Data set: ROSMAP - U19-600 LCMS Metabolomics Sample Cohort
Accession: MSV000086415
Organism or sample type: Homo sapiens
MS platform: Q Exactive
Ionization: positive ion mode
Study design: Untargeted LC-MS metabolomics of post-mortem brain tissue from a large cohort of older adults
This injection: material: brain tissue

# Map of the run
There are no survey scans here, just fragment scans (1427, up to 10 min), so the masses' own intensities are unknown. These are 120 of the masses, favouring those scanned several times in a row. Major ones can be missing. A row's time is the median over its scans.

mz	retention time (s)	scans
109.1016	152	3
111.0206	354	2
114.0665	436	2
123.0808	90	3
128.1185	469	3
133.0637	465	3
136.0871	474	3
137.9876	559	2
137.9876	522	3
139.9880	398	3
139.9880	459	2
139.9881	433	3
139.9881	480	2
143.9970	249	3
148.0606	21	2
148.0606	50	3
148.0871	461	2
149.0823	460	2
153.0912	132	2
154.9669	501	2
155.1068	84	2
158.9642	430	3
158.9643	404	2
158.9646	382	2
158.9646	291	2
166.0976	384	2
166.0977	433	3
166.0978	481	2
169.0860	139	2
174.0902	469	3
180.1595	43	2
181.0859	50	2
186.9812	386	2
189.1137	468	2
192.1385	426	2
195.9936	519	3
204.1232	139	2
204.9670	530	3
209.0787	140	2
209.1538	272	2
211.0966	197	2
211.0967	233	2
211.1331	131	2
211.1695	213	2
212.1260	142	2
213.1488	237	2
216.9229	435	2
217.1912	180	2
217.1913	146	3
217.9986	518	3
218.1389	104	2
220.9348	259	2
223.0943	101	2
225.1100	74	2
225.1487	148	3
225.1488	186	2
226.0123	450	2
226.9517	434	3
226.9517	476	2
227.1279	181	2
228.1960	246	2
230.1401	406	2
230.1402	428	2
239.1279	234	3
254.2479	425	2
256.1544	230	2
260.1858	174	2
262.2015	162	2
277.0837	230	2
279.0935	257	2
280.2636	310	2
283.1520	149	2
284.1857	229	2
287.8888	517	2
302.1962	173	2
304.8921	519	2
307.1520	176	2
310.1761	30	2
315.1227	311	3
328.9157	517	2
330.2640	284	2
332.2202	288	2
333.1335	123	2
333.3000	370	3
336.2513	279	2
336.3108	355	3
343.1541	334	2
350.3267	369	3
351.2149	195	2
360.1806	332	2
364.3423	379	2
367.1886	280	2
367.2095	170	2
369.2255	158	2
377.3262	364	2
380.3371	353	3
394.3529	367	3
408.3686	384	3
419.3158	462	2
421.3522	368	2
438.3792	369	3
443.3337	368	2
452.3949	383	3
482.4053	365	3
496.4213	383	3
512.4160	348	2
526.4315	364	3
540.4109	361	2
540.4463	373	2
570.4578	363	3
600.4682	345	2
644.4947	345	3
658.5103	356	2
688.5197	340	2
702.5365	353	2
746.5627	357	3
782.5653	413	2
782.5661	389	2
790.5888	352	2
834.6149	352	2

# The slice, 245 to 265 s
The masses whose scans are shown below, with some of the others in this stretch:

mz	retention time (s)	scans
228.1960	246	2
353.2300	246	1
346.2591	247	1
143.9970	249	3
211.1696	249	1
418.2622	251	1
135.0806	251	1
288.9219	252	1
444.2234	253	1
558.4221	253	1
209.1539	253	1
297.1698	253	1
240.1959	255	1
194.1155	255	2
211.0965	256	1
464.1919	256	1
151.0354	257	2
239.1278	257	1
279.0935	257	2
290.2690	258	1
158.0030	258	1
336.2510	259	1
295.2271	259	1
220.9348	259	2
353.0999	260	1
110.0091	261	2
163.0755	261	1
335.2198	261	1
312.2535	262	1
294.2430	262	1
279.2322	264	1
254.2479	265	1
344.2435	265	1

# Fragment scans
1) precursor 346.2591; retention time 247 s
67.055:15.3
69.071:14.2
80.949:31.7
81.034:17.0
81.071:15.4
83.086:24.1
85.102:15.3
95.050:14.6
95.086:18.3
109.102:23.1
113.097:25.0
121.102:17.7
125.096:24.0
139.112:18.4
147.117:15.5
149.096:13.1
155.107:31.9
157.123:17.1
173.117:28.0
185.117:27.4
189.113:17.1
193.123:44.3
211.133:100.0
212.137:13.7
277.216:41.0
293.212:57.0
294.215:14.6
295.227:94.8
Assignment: Assigned product ions: 293.212 C18H29O3+, 185.117 C10H17O3+, 173.117 C9H17O3+, 155.107 C9H15O2+. C18H36NO5+; most likely C18H32O5 as [M+NH4]+. No structure assigned.

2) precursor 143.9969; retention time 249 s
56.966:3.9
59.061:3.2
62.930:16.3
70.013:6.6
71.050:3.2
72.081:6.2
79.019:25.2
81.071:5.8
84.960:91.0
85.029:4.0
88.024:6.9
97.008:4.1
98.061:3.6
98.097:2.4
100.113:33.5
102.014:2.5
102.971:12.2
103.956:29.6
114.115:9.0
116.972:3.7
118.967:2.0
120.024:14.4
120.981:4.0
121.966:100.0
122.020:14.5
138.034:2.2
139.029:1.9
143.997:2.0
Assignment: Not annotated.

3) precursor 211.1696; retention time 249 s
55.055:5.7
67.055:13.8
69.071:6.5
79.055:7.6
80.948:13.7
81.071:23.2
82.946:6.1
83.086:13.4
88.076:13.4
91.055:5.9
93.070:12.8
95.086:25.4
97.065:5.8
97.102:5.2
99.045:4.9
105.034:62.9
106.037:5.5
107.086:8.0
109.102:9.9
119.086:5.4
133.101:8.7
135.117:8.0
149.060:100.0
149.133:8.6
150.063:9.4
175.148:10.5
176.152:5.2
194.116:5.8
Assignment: Mass differences fit 2 H2O to 175.148. Assigned product ions: 175.148 C13H19+, 95.086 C7H11+, 93.070 C7H9+, 83.086 C6H11+, 81.071 C6H9+, 67.055 C5H7+. C13H23O2+; most likely C13H22O2 as [M+H]+. No structure assigned.

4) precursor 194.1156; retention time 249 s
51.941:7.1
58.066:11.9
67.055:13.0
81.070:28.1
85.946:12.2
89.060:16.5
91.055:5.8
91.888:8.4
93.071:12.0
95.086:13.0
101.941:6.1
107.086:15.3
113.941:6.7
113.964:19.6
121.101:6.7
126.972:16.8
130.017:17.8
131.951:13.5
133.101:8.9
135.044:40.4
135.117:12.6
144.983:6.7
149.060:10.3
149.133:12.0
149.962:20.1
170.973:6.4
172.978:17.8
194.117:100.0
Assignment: Composition C9H17NNaO2+; not identified further. Another ion of the same compound would help confirm this.

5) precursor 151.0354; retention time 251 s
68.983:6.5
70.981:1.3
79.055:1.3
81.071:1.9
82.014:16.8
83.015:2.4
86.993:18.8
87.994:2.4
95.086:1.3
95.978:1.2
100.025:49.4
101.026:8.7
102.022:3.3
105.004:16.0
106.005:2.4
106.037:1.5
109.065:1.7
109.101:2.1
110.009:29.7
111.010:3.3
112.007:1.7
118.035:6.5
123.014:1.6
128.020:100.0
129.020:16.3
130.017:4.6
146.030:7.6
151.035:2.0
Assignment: Likely magnesium adduct ion: MgC5H7N2O2+.

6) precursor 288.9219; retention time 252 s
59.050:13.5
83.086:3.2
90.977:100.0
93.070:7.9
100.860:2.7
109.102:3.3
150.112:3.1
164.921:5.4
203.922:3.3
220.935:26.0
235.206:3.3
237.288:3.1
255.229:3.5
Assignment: Likely inorganic or metal-containing ion. A better scan would help confirm this.

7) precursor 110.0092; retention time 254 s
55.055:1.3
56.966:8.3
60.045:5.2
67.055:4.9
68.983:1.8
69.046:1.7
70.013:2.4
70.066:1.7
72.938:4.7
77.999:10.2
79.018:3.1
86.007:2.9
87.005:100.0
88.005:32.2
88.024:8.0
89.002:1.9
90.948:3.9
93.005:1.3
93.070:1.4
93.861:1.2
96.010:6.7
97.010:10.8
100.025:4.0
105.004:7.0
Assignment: Likely magnesium adduct ion: MgC3H4NO2+.

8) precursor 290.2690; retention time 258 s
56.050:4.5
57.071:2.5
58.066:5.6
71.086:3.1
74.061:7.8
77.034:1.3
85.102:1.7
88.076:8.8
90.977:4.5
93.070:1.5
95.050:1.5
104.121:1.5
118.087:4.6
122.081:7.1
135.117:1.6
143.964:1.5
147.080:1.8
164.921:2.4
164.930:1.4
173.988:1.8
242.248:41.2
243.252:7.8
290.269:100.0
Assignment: Assigned ions: 242.248 C15H32NO+, 88.076 C4H10NO+. C16H36NO3+; most likely C16H35NO3 as [M+H]+. No structure assigned.
Chance of each structure for C16H35NO3 [M+H]+:
- N,N-bis(2-hydroxyethyl)dodecan-1-amine oxide, CCCCCCCCCCCC[N+]([O-])(CCO)CCO (49%)
- not listed (51%)

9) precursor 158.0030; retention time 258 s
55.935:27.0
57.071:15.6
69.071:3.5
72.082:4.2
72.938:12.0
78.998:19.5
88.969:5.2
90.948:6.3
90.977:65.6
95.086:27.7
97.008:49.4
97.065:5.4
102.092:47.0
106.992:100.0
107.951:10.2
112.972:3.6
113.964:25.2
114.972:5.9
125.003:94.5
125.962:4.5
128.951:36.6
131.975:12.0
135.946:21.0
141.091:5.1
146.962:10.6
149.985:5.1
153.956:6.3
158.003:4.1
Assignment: Not annotated.

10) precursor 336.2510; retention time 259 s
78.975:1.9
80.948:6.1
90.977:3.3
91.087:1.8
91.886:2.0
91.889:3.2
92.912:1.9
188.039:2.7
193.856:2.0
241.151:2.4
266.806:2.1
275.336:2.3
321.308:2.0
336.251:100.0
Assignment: Composition C18H35NNaO3+; not identified further. A better scan would help confirm this.

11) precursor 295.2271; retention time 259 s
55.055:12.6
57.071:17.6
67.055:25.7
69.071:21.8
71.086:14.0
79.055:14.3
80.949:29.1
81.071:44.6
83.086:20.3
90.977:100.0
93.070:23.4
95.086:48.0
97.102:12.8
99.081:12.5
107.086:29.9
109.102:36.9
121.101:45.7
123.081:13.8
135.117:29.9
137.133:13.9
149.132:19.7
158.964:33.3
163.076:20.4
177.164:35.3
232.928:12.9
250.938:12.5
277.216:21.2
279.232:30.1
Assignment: Mass differences fit H2O to 277.216. Fragments: 121.101 C9H13+, 109.102 C8H13+, 95.086 C7H11+, 81.071 C6H9+. C18H31O3+; most likely C18H30O3 as [M+H]+. No structure assigned.

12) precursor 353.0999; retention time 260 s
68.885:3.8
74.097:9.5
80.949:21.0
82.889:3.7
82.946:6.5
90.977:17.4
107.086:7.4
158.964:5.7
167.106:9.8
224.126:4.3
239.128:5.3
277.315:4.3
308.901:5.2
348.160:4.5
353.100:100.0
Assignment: Best ion formula, uncertain: C18H18NaO6+. Another ion of the same compound would help confirm this.

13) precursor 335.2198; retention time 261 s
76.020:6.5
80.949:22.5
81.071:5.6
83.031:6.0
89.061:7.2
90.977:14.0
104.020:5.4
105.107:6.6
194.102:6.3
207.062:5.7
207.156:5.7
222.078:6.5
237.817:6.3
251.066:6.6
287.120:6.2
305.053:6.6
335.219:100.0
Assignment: Best ion formula, uncertain: C18H32NaO4+. Another ion of the same compound would help confirm this.

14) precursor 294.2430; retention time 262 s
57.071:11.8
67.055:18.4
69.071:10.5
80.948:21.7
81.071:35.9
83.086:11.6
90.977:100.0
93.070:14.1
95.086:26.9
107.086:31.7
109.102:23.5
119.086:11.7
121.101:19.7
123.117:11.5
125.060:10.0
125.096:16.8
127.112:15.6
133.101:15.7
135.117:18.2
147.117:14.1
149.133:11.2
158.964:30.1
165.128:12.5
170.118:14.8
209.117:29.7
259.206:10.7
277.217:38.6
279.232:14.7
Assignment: Mass differences fit NH3 to 277.217, H2O + NH3 to 259.206. Assigned ions: 277.217 C18H29O2+, 121.101 C9H13+, 109.102 C8H13+, 107.086 C8H11+, 95.086 C7H11+, 81.071 C6H9+. Best ion formula, uncertain: C18H32NO2+.

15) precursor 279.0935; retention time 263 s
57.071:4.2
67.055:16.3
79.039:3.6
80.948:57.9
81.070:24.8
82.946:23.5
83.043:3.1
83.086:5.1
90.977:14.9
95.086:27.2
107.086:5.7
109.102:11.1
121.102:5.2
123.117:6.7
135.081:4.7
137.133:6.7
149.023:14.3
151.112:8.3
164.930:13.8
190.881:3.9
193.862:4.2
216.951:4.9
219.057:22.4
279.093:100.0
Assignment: Best ion formula, uncertain: C18H16OP+.

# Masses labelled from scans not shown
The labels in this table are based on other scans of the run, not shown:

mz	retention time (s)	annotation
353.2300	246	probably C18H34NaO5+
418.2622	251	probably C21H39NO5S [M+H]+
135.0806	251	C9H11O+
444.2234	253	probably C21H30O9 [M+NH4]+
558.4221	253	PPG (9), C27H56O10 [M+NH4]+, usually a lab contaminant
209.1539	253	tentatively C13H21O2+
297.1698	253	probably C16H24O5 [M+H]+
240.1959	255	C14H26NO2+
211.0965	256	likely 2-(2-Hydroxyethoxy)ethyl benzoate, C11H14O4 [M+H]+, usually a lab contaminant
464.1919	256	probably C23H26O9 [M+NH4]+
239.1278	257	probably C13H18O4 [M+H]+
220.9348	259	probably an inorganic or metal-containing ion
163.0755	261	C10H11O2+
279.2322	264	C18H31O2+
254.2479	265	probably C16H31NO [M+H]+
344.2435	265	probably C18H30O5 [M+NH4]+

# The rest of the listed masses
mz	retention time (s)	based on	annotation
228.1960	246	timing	probably [M+NH4]+ of the molecule that gives 211.1696 (C13H22O2)
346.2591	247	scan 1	probably C18H32O5 [M+NH4]+
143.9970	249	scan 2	unknown
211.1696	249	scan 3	probably C13H22O2 [M+H]+
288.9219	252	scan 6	probably an inorganic or metal-containing ion
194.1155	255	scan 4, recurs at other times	probably C9H17NNaO2+ (perhaps background, or a peak's tail)
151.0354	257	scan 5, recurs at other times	probably a magnesium adduct ion (perhaps background, or a peak's tail)
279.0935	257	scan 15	tentatively C18H16OP+
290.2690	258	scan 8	probably C16H35NO3 [M+H]+
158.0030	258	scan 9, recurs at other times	unknown (perhaps background, or a peak's tail)
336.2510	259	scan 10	probably C18H35NNaO3+
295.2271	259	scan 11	probably C18H30O3 [M+H]+
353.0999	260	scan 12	tentatively C18H18NaO6+
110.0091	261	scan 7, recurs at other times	probably a magnesium adduct ion (perhaps background, or a peak's tail)
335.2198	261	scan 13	tentatively C18H32NaO4+
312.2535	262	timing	probably [M+NH4]+ of the molecule that gives 295.2271 (C18H30O3)
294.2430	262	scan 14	tentatively C18H32NO2+

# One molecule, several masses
- At 249 s, 2 masses probably come from one molecule, C13H22O2: 211.1696 [M+H]+ and 228.1960 [M+NH4]+.
- At 259 s, 2 masses probably come from one molecule, C18H30O3: 295.2271 [M+H]+ and 312.2535 [M+NH4]+.